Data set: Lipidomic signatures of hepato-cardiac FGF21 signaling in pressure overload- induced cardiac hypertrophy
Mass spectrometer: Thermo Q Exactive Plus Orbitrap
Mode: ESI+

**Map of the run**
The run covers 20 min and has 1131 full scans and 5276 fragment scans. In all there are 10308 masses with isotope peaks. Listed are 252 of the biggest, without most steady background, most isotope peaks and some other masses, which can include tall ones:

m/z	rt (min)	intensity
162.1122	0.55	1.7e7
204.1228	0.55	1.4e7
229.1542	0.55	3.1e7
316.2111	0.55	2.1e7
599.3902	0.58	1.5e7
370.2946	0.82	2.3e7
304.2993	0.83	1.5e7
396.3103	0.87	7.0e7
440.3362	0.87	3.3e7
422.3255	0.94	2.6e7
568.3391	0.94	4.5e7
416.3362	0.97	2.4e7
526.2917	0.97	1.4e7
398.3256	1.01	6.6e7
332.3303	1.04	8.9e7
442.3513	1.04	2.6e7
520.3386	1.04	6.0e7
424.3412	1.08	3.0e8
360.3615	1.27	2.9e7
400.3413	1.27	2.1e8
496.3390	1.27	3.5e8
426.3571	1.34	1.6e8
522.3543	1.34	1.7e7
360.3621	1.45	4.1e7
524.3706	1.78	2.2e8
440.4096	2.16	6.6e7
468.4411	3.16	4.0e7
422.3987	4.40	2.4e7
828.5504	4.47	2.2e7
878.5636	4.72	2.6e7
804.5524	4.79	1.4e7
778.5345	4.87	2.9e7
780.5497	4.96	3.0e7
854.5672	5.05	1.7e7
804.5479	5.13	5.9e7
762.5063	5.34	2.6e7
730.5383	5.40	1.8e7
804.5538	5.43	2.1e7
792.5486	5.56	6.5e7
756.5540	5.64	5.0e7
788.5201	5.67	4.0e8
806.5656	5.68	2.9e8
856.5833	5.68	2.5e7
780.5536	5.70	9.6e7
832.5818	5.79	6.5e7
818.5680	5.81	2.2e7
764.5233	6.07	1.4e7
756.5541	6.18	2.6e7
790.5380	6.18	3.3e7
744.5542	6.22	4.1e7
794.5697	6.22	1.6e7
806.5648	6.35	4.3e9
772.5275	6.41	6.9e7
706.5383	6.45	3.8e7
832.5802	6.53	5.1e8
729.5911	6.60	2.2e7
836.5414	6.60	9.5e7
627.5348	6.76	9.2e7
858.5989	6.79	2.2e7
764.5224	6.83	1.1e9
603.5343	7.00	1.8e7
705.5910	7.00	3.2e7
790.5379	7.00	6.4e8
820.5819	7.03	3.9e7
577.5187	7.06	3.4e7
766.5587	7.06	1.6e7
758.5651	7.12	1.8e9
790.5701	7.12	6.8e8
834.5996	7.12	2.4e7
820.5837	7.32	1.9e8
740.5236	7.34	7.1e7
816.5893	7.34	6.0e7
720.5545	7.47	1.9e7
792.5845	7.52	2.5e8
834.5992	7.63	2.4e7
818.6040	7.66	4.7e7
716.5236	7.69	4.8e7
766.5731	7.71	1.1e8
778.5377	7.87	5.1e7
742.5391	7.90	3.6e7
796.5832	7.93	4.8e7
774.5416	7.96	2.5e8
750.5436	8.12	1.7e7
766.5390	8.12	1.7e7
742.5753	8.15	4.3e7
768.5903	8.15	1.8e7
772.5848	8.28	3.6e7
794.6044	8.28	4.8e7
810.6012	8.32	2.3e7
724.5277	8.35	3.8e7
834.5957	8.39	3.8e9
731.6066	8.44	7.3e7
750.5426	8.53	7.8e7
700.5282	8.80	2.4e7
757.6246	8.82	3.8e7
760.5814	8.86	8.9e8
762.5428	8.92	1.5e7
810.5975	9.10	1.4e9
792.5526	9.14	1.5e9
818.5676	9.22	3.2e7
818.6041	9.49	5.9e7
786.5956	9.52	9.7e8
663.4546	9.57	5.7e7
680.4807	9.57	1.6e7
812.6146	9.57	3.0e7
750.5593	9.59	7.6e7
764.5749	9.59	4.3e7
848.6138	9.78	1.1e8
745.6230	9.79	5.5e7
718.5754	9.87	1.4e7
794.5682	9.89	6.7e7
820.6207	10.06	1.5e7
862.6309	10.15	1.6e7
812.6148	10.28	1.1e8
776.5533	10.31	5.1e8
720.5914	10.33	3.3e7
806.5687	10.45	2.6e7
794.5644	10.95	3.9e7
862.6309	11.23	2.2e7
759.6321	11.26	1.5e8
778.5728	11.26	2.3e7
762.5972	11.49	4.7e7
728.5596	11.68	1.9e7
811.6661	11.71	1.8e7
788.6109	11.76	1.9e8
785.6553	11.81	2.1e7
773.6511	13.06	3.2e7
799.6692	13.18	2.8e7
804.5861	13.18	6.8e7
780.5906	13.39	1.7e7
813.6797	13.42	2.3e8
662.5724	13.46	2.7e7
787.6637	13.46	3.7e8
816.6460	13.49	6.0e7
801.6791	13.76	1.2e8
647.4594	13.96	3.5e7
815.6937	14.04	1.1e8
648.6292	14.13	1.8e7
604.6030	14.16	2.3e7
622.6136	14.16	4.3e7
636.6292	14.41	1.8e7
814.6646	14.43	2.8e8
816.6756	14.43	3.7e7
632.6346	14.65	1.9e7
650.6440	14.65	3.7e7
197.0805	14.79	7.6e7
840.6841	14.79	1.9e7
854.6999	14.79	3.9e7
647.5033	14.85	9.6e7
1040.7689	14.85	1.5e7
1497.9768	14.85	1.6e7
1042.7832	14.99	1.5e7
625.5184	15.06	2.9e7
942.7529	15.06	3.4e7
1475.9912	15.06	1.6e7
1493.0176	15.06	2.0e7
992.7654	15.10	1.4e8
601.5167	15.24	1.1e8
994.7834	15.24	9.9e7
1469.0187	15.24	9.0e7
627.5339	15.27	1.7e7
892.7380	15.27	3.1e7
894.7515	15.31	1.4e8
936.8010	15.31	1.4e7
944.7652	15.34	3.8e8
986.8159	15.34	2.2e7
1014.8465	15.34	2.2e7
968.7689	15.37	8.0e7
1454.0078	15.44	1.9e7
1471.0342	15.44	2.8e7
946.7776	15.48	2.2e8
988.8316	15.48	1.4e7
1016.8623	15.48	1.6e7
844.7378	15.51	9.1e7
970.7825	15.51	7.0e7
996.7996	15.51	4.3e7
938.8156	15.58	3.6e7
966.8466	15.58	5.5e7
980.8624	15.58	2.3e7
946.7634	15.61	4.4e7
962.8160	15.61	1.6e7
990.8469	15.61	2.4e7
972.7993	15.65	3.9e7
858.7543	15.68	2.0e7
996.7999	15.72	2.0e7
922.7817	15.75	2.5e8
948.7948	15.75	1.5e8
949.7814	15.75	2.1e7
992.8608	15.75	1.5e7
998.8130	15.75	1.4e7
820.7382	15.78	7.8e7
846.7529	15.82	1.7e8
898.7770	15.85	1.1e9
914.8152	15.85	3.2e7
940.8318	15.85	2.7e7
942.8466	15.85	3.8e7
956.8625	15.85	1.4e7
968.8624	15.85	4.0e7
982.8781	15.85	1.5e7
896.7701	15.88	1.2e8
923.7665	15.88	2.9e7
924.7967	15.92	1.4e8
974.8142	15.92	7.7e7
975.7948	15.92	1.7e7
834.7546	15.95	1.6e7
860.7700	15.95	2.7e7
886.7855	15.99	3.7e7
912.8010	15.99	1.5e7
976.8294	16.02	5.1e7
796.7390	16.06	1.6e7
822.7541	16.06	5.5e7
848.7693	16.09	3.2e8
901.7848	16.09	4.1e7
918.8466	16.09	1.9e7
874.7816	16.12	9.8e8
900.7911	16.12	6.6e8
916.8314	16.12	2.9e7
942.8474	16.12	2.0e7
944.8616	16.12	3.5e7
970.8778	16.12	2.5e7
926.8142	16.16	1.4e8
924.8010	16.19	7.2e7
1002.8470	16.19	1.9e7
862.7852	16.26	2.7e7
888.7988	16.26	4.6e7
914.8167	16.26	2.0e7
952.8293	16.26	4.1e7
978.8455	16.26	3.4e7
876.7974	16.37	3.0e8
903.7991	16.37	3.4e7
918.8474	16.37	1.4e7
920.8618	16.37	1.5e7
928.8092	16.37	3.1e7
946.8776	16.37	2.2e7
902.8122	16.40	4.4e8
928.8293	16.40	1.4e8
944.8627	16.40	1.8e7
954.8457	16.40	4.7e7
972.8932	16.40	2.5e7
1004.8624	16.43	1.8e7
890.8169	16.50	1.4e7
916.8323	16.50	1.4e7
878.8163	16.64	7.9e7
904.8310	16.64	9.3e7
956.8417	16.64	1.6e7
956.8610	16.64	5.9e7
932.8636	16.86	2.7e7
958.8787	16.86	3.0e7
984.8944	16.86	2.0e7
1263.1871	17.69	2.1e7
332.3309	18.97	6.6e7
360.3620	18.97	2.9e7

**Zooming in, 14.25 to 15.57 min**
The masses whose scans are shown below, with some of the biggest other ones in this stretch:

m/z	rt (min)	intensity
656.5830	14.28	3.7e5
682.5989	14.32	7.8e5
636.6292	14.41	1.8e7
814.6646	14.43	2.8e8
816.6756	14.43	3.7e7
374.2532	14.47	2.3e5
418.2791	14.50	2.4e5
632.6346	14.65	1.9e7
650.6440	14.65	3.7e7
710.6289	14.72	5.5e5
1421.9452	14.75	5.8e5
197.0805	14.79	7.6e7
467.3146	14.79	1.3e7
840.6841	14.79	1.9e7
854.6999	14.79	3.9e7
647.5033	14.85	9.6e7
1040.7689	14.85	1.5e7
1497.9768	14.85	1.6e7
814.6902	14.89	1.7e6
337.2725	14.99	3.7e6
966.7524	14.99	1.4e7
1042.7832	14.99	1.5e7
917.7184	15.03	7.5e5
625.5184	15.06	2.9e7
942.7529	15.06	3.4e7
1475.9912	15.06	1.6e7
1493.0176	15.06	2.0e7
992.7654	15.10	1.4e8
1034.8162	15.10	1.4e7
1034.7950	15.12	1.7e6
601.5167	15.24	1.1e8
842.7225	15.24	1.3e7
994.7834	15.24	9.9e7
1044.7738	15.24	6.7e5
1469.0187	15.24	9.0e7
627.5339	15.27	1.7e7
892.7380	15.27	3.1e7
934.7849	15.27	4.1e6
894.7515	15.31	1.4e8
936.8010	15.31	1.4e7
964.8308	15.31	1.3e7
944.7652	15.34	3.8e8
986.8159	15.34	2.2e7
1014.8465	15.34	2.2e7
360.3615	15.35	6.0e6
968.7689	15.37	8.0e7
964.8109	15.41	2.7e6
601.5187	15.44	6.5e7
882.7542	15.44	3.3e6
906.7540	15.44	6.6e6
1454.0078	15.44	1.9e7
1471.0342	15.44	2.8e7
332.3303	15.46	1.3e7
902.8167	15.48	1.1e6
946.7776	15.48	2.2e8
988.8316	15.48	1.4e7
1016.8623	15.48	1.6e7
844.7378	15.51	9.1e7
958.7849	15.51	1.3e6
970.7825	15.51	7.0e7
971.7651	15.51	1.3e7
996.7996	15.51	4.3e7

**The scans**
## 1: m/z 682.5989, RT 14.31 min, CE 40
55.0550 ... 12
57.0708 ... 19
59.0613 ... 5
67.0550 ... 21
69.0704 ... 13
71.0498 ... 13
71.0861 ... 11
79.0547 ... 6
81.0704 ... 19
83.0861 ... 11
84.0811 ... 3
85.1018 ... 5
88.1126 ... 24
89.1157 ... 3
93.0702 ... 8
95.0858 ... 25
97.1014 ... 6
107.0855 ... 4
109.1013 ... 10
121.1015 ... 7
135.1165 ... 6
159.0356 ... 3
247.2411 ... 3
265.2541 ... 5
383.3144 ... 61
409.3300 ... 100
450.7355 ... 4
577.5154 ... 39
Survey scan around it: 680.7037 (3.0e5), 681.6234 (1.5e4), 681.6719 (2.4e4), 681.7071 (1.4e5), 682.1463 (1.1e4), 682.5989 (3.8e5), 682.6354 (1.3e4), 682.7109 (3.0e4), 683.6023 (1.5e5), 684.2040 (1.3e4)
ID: The ion is C41H80NO6+.

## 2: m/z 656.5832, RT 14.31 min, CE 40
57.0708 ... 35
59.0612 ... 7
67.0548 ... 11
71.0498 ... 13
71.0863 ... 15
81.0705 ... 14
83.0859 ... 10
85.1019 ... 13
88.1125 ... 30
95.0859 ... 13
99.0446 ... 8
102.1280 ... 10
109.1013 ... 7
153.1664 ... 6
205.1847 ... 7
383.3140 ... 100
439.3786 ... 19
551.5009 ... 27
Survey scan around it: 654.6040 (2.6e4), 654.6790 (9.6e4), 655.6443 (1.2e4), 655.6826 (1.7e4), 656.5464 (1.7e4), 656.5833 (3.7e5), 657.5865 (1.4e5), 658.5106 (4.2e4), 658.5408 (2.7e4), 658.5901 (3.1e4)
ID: The ion is C39H78NO6+. (p = 1.00).
Assigned peaks:
  57.0708 = C4H9+
  67.0548 = C5H7+
  71.0498 = C4H7O+
  71.0863 = C5H11+
  81.0705 = C6H9+
  83.0859 = C6H11+
  85.1019 = C6H13+
  95.0859 = C7H11+
  99.0446 = C5H7O2+
  109.1013 = C8H13+
  439.3786 = C27H51O4+

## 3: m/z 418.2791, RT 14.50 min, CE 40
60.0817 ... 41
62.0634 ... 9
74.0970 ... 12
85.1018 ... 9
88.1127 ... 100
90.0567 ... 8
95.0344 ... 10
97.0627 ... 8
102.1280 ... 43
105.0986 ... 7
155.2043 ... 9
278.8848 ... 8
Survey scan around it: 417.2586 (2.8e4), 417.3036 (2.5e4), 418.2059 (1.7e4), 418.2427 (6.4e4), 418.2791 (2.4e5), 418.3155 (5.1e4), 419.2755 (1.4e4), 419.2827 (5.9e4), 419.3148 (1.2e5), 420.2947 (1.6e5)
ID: Ion formula probably C21H40NO7+. (p = 0.52).
Assigned peaks:
  60.0817 = C3H10N+
  74.0970 = C4H12N+
  85.1018 = C6H13+
  88.1127 = C5H14N+
  95.0344 = C2H7O4+
  102.1280 = C6H16N+

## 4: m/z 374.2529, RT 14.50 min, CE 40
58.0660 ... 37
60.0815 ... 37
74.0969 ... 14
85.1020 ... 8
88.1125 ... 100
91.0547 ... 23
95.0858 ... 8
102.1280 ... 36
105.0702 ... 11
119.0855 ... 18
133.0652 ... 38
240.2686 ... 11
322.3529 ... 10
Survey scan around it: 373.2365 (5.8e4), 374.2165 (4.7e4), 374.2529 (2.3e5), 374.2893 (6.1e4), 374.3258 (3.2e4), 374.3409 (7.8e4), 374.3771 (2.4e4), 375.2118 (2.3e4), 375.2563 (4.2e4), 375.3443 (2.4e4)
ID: Ion formula probably C19H36NO6+. (p = 0.73) The spectrum may be mixed.
Assigned peaks:
  58.0660 = C3H8N+
  60.0815 = C3H10N+
  74.0969 = C4H12N+
  85.1020 = C6H13+
  88.1125 = C5H14N+
  91.0547 = C7H7+
  95.0858 = C7H11+
  102.1280 = C6H16N+
  105.0702 = C8H9+
  119.0855 = C9H11+
  133.0652 = C9H9O+
  240.2686 = C16H34N+

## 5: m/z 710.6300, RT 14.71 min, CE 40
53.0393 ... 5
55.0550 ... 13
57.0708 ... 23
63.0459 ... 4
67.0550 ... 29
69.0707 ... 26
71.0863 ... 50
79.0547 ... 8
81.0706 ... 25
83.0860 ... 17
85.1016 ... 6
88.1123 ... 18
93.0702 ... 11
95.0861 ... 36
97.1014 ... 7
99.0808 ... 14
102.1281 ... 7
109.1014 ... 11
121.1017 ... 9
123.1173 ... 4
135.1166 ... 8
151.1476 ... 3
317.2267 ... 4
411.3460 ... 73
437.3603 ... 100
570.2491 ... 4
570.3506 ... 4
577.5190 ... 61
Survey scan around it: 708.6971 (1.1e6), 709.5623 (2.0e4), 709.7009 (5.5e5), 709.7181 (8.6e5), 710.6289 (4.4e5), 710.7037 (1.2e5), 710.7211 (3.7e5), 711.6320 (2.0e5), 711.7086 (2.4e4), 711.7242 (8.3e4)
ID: The ion is C43H84NO6+. (p = 0.97) The spectrum may be mixed.
Assigned peaks:
  53.0393 = C4H5+
  55.0550 = C4H7+
  57.0708 = C4H9+
  67.0550 = C5H7+
  69.0707 = C5H9+
  71.0863 = C5H11+
  79.0547 = C6H7+
  81.0706 = C6H9+
  83.0860 = C6H11+
  85.1016 = C6H13+
  93.0702 = C7H9+
  95.0861 = C7H11+
  97.1014 = C7H13+
  99.0808 = C6H11O+
  109.1014 = C8H13+
  121.1017 = C9H13+
  135.1166 = C10H15+
  411.3460 = C25H47O4+
  577.5190 = C37H69O4+

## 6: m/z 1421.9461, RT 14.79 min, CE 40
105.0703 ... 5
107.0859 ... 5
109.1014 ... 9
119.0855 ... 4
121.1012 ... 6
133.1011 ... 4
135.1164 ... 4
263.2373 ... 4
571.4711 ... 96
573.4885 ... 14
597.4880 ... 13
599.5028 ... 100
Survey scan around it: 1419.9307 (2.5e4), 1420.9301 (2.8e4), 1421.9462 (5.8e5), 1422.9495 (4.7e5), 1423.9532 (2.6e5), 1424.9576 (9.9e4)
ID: The ion is C79H139O17P2+. Some main peaks are unassigned, so the spectrum may be mixed.

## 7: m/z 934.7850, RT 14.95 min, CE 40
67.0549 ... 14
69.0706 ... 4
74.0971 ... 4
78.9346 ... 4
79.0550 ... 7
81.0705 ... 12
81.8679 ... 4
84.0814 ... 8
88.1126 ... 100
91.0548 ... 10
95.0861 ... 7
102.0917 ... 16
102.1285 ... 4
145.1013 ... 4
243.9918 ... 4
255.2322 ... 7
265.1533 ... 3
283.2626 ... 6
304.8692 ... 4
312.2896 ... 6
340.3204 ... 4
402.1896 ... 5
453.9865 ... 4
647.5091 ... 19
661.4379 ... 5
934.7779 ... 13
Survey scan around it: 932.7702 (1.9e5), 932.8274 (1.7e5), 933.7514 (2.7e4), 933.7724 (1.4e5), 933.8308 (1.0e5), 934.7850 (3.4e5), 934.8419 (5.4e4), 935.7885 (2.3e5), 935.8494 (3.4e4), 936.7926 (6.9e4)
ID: Ion formula probably C60H104NO6+. (p = 0.79).
Assigned peaks:
  67.0549 = C5H7+
  69.0706 = C5H9+
  79.0550 = C6H7+
  81.0705 = C6H9+
  91.0548 = C7H7+
  95.0861 = C7H11+
  255.2322 = C16H31O2+
  283.2626 = C18H35O2+
  312.2896 = C19H38NO2+
  340.3204 = C21H42NO2+
  647.5091 = C43H67O4+
  934.7779 = C60H104NO6+ precursor

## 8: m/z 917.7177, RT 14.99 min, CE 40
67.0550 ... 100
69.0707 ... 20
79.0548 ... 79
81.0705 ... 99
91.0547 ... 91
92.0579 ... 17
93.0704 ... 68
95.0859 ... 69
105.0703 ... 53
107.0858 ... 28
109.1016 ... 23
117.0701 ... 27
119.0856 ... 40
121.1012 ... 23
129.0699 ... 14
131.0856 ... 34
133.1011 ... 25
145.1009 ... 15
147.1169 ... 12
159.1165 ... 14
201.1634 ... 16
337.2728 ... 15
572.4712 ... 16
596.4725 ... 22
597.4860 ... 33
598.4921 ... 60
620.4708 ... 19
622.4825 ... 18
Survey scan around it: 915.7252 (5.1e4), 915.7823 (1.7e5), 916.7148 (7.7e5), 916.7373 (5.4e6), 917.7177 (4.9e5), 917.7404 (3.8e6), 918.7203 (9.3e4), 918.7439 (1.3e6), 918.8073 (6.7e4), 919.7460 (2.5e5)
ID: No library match. No confident formula. Fragments with one fitting formula: 159.1165 C12H15+, 147.1169 C11H15+, 145.1009 C11H13+, 133.1011 C10H13+, 131.0856 C10H11+, 129.0699 C10H9+, 121.1012 C9H13+, 119.0856 C9H11+, 117.0701 C9H9+, 109.1016 C8H13+, 107.0858 C8H11+, 105.0703 C8H9+, 95.0859 C7H11+, 93.0704 C7H9+, 91.0547 C7H7+, 81.0705 C6H9+, 79.0548 C6H7+, 69.0707 C5H9+, 67.0550 C5H7+. Commonly read as 91.0547 (benzyl or tropylium), though other structures fit. The spectrum may be mixed.

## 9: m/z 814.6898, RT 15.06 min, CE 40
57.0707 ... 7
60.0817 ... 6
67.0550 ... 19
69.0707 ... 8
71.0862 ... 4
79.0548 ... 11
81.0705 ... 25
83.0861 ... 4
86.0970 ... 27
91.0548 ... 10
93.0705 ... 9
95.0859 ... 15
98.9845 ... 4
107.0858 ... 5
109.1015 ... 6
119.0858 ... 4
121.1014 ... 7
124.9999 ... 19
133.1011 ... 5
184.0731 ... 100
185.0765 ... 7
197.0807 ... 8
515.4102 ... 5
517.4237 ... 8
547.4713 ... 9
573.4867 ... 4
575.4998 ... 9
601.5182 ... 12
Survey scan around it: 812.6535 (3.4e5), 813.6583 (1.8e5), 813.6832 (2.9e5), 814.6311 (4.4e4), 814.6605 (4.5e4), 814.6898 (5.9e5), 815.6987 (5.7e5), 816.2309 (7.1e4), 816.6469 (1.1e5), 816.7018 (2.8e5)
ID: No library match. No confident formula. Fragments with one fitting formula: 121.1014 C9H13+, 109.1015 C8H13+, 107.0858 C8H11+, 95.0859 C7H11+, 93.0705 C7H9+, 91.0548 C7H7+, 86.0970 C5H12N+, 81.0705 C6H9+, 79.0548 C6H7+, 69.0707 C5H9+, 67.0550 C5H7+, 60.0817 C3H10N+, 57.0707 C4H9+.

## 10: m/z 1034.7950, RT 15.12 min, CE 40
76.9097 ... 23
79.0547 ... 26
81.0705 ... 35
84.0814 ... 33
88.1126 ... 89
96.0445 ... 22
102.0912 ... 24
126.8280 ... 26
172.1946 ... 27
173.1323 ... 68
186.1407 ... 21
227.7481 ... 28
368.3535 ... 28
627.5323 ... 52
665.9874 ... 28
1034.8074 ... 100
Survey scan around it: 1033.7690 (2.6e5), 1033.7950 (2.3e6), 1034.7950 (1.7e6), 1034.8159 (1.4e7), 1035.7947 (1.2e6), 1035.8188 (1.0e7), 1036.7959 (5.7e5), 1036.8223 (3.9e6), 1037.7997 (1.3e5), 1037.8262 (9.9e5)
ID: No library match. No confident formula. Fragments with one fitting formula: 173.1323 C13H17+, 88.1126 C5H14N+, 84.0814 C5H10N+, 81.0705 C6H9+, 79.0547 C6H7+. Commonly read as 84.0814 (lysine or pipecolate immonium), though other structures fit. The spectrum may be mixed.

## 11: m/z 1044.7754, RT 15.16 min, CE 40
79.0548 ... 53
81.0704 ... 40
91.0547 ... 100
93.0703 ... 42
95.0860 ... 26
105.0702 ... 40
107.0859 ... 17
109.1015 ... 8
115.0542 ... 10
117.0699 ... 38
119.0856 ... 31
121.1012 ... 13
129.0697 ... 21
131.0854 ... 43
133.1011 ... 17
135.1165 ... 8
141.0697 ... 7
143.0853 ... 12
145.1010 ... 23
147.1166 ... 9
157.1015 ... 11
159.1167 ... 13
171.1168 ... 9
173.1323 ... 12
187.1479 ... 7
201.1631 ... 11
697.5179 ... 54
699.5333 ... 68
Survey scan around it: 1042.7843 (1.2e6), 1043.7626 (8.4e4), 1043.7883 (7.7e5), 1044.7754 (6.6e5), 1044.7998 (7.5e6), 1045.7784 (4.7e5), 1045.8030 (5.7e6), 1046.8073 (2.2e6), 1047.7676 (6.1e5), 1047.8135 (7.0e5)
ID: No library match. No confident formula. Fragments with one fitting formula: 173.1323 C13H17+, 171.1168 C13H15+, 159.1167 C12H15+, 157.1015 C12H13+, 147.1166 C11H15+, 145.1010 C11H13+, 143.0853 C11H11+, 141.0697 C11H9+, 135.1165 C10H15+, 133.1011 C10H13+, 131.0854 C10H11+, 129.0697 C10H9+, 121.1012 C9H13+, 119.0856 C9H11+, 117.0699 C9H9+, 115.0542 C9H7+, 109.1015 C8H13+, 107.0859 C8H11+, 105.0702 C8H9+, 95.0860 C7H11+, 93.0703 C7H9+, 91.0547 C7H7+, 81.0704 C6H9+, 79.0548 C6H7+. Commonly read as 91.0547 (benzyl or tropylium), though other structures fit. The spectrum may be mixed.

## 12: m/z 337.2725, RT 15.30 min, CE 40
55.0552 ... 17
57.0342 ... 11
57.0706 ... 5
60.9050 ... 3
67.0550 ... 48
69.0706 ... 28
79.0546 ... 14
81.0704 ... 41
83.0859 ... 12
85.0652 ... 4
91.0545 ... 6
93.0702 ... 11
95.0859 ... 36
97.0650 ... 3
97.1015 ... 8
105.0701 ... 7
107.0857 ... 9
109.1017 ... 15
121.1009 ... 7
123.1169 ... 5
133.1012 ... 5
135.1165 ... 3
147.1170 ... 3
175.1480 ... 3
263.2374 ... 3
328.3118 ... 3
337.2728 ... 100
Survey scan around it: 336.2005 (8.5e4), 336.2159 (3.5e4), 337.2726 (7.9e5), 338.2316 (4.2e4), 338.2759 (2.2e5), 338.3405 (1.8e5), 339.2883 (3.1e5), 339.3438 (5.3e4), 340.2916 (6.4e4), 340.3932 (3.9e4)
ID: The ion is C21H37O3+. (p = 1.00).
Assigned peaks:
  55.0552 = C4H7+
  57.0342 = C3H5O+
  57.0706 = C4H9+
  67.0550 = C5H7+
  69.0706 = C5H9+
  79.0546 = C6H7+
  81.0704 = C6H9+
  83.0859 = C6H11+
  85.0652 = C5H9O+
  91.0545 = C7H7+
  93.0702 = C7H9+
  95.0859 = C7H11+
  97.0650 = C6H9O+
  97.1015 = C7H13+
  105.0701 = C8H9+
  107.0857 = C8H11+
  109.1017 = C8H13+
  121.1009 = C9H13+
  123.1169 = C9H15+
  133.1012 = C10H13+
  135.1165 = C10H15+
  147.1170 = C11H15+
  175.1480 = C13H19+
  263.2374 = C18H31O+ loss of C3H6O2
  337.2728 = C21H37O3+ precursor

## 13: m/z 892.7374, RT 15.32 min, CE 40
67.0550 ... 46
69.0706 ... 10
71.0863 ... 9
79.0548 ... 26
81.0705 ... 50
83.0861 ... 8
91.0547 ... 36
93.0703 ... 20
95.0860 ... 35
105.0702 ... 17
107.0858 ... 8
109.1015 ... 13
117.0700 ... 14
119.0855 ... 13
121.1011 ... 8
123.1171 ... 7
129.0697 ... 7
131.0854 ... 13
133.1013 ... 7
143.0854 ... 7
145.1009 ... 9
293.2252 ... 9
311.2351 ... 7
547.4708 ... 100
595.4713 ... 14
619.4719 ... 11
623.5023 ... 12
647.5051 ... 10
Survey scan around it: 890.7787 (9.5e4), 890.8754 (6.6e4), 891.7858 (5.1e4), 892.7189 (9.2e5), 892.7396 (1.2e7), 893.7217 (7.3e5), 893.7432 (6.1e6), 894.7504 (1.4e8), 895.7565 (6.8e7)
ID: [M+NH4]+ of TG 54:8, C57H94O6 (rule-based lipid annotation).
Assigned peaks:
  67.0550 = C5H7+
  69.0706 = C5H9+
  71.0863 = C5H11+
  79.0548 = C6H7+
  81.0705 = C6H9+
  83.0861 = C6H11+
  91.0547 = C7H7+
  93.0703 = C7H9+
  95.0860 = C7H11+
  105.0702 = C8H9+
  107.0858 = C8H11+
  109.1015 = C8H13+
  117.0700 = C9H9+
  119.0855 = C9H11+
  121.1011 = C9H13+
  123.1171 = C9H15+
  129.0697 = C10H9+
  131.0854 = C10H11+
  133.1013 = C10H13+
  143.0854 = C11H11+
  145.1009 = C11H13+
  547.4708 = C35H63O4+
  595.4713 = C39H63O4+
  619.4719 = C41H63O4+
  623.5023 = C41H67O4+
  647.5051 = C43H67O4+

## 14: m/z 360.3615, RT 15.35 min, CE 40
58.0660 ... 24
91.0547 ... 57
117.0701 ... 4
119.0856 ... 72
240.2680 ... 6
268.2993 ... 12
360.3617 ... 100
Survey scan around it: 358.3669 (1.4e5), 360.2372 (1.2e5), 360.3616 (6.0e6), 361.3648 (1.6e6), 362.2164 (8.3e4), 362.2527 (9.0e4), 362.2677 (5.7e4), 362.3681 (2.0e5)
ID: The ion is C25H46N+. (p = 1.00).
Assigned peaks:
  58.0660 = C3H8N+
  91.0547 = C7H7+
  117.0701 = C9H9+
  119.0856 = C9H11+
  240.2680 = C16H34N+
  268.2993 = C18H38N+ loss of C7H8
  360.3617 = C25H46N+ precursor

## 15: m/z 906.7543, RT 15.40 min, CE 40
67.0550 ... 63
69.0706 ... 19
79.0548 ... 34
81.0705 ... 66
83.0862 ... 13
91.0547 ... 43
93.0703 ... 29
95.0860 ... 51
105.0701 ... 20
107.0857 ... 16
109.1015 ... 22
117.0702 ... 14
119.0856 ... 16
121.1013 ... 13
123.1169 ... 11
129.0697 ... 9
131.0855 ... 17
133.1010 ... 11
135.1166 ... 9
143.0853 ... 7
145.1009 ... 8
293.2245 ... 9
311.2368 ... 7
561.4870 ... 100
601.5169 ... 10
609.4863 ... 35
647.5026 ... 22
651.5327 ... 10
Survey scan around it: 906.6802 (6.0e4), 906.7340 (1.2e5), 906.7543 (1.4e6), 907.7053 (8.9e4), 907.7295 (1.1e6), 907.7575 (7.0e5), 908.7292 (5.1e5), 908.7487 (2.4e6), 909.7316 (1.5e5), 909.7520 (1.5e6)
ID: Lipid: TG 55:8 (C58H96O6, [M+NH4]+).
Assigned peaks:
  67.0550 = C5H7+
  69.0706 = C5H9+
  79.0548 = C6H7+
  81.0705 = C6H9+
  83.0862 = C6H11+
  91.0547 = C7H7+
  93.0703 = C7H9+
  95.0860 = C7H11+
  105.0701 = C8H9+
  107.0857 = C8H11+
  109.1015 = C8H13+
  117.0702 = C9H9+
  119.0856 = C9H11+
  121.1013 = C9H13+
  123.1169 = C9H15+
  129.0697 = C10H9+
  131.0855 = C10H11+
  133.1010 = C10H13+
  135.1166 = C10H15+
  143.0853 = C11H11+
  145.1009 = C11H13+
  311.2368 = C22H31O+
  561.4870 = C36H65O4+
  609.4863 = C40H65O4+
  647.5026 = C43H67O4+

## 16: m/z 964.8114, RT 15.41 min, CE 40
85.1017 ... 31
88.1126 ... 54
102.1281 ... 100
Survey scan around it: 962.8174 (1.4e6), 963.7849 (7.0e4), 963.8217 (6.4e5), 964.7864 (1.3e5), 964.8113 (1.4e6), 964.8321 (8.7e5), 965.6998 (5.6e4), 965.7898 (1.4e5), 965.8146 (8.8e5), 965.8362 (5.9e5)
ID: Ion formula probably C62H108NO6+. The selected precursor is its M+2 isotope peak. (p = 0.66)

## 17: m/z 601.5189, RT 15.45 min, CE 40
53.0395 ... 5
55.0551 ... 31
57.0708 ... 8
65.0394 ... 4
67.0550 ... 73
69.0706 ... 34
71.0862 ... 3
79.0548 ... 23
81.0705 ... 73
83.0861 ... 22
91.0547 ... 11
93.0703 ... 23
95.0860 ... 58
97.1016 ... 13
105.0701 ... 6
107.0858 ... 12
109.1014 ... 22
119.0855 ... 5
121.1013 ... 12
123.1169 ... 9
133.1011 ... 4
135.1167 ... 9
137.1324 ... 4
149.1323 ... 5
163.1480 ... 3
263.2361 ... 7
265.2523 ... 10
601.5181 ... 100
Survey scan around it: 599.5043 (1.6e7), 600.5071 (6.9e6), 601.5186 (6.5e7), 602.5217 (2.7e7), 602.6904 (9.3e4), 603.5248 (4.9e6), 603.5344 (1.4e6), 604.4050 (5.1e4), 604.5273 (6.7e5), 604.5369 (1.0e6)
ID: The ion is C39H69O4+. (p = 0.99).
Assigned peaks:
  53.0395 = C4H5+
  55.0551 = C4H7+
  57.0708 = C4H9+
  65.0394 = C5H5+
  67.0550 = C5H7+
  69.0706 = C5H9+
  71.0862 = C5H11+
  79.0548 = C6H7+
  81.0705 = C6H9+
  83.0861 = C6H11+
  91.0547 = C7H7+
  93.0703 = C7H9+
  95.0860 = C7H11+
  97.1016 = C7H13+
  105.0701 = C8H9+
  107.0858 = C8H11+
  109.1014 = C8H13+
  119.0855 = C9H11+
  121.1013 = C9H13+
  123.1169 = C9H15+
  133.1011 = C10H13+
  135.1167 = C10H15+
  137.1324 = C10H17+
  149.1323 = C11H17+
  163.1480 = C12H19+
  265.2523 = C18H33O+
  601.5181 = C39H69O4+ precursor

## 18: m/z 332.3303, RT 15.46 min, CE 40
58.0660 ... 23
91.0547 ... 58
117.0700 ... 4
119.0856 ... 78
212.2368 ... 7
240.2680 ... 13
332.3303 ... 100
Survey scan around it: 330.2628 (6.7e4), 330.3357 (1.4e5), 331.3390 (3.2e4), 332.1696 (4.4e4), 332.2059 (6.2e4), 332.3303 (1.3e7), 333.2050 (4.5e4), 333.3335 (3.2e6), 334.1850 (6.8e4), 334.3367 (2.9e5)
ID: Ion formula probably C23H42N+. (p = 0.79).
Assigned peaks:
  58.0660 = C3H8N+
  91.0547 = C7H7+
  117.0700 = C9H9+
  119.0856 = C9H11+
  212.2368 = C14H30N+
  240.2680 = C16H34N+ loss of C7H8
  332.3303 = C23H42N+ precursor

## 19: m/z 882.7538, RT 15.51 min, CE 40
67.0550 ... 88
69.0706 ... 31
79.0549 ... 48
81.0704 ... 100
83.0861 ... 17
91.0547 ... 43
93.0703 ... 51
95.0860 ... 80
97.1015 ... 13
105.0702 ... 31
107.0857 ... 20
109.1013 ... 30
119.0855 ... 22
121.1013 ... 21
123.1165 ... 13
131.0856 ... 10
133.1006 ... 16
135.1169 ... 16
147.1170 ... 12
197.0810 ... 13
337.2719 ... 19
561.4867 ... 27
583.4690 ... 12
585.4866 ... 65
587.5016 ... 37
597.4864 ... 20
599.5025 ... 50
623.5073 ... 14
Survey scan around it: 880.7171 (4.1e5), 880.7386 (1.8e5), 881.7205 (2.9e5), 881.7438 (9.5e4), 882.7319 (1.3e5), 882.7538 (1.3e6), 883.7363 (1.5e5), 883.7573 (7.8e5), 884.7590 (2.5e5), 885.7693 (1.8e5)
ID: C56H100NO6+; most likely C56H96O6 as [M+NH4]+. No structure assigned. (p = 0.96).
Assigned peaks:
  67.0550 = C5H7+
  69.0706 = C5H9+
  79.0549 = C6H7+
  81.0704 = C6H9+
  83.0861 = C6H11+
  91.0547 = C7H7+
  93.0703 = C7H9+
  95.0860 = C7H11+
  97.1015 = C7H13+
  105.0702 = C8H9+
  107.0857 = C8H11+
  109.1013 = C8H13+
  119.0855 = C9H11+
  121.1013 = C9H13+
  123.1165 = C9H15+
  131.0856 = C10H11+
  133.1006 = C10H13+
  135.1169 = C10H15+
  147.1170 = C11H15+
  197.0810 = C10H13O4+
  561.4867 = C36H65O4+
  585.4866 = C38H65O4+
  597.4864 = C39H65O4+
  599.5025 = C39H67O4+
  623.5073 = C41H67O4+

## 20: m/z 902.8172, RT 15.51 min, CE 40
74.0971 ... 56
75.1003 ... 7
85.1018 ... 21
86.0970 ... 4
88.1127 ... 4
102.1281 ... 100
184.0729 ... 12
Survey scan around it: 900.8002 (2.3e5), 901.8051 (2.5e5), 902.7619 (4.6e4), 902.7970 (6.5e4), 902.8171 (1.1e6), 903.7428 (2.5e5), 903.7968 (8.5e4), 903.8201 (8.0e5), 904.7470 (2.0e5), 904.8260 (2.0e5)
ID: The ion is C57H108NO6+. (p = 0.98). Class: Glycerolipids.
Assigned peaks:
  85.1018 = C6H13+

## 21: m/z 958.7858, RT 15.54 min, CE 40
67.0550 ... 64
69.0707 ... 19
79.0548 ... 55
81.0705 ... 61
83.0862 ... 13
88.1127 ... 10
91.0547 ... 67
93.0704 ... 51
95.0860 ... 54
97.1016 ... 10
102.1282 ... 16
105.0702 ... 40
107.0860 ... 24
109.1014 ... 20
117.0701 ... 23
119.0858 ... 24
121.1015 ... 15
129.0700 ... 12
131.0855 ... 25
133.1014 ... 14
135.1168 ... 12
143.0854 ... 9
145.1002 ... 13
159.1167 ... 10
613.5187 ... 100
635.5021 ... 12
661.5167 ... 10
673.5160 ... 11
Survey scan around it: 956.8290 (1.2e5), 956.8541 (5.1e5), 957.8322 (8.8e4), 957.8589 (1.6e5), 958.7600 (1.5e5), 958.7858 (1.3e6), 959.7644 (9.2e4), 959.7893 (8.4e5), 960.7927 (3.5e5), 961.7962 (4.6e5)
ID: C62H104NO6+; most likely C62H100O6 as [M+NH4]+. No structure assigned. (p = 0.98).
Assigned peaks:
  67.0550 = C5H7+
  69.0707 = C5H9+
  79.0548 = C6H7+
  81.0705 = C6H9+
  83.0862 = C6H11+
  91.0547 = C7H7+
  93.0704 = C7H9+
  95.0860 = C7H11+
  97.1016 = C7H13+
  105.0702 = C8H9+
  107.0860 = C8H11+
  109.1014 = C8H13+
  117.0701 = C9H9+
  119.0858 = C9H11+
  121.1015 = C9H13+
  129.0700 = C10H9+
  131.0855 = C10H11+
  133.1014 = C10H13+
  135.1168 = C10H15+
  143.0854 = C11H11+
  159.1167 = C12H15+
  613.5187 = C40H69O4+
  635.5021 = C42H67O4+

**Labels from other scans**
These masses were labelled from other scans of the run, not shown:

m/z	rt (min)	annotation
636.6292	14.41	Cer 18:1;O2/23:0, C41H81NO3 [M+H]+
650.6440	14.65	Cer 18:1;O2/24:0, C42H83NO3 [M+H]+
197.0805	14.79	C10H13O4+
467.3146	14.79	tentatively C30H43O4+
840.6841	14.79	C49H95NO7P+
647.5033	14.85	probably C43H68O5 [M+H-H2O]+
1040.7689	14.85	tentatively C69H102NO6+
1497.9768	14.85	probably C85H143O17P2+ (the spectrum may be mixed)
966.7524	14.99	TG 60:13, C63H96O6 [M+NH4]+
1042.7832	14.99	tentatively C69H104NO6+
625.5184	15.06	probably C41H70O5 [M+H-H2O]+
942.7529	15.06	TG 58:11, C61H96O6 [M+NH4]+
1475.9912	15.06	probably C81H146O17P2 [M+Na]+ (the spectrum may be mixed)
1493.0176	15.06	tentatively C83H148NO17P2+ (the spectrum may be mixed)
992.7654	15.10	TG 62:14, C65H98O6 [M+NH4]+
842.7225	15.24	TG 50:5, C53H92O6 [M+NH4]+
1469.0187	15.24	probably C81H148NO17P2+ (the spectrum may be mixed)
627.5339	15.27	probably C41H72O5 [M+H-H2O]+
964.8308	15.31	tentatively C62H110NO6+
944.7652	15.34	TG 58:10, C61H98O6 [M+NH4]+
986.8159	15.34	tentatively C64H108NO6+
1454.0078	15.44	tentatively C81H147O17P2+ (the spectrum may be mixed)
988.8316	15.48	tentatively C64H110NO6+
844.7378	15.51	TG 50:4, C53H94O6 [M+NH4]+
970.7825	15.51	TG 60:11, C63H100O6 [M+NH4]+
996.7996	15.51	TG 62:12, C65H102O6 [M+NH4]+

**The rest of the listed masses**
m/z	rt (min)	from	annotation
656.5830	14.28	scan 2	C39H78NO6+
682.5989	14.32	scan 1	probably C41H80NO6+
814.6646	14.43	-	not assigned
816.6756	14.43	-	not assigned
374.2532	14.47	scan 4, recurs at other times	tentatively C19H36NO6+ (the spectrum may be mixed) (perhaps background, or a peak's tail)
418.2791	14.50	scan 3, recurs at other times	tentatively C21H40NO7+ (perhaps background, or a peak's tail)
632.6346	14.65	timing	probably [M+H-H2O]+ of the molecule that gives 650.6440 (Cer 18:1;O2/24:0)
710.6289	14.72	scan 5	C43H84NO6+ (the spectrum may be mixed)
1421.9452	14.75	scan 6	probably C79H139O17P2+ (the spectrum may be mixed)
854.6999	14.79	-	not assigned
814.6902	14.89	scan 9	not assigned
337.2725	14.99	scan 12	C21H37O3+
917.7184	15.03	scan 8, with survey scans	probably an isotope peak of 916.7148
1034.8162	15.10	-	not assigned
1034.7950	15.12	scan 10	not assigned
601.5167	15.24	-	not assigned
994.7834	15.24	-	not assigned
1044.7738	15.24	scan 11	not assigned
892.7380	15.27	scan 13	TG 54:8, C57H94O6 [M+NH4]+
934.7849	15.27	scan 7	tentatively C60H104NO6+
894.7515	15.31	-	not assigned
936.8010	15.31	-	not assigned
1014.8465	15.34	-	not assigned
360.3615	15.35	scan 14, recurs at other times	C25H46N+ (perhaps background, or a peak's tail)
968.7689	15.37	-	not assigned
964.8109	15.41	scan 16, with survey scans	probably an isotope peak of 962.8157
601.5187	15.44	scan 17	C39H69O4+
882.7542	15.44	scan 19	probably C56H96O6 [M+NH4]+
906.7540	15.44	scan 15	TG 55:8, C58H96O6 [M+NH4]+
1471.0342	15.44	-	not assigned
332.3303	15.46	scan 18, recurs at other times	tentatively C23H42N+ (perhaps background, or a peak's tail)
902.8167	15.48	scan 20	C57H108NO6+
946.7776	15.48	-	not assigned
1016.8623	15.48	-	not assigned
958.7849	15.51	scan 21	probably C62H100O6 [M+NH4]+
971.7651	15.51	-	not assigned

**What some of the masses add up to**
- At 14.65 min, 2 masses probably come from one molecule, Cer 18:1;O2/24:0 (C42H83NO3): 650.6440 [M+H]+ and 632.6346 [M+H-H2O]+.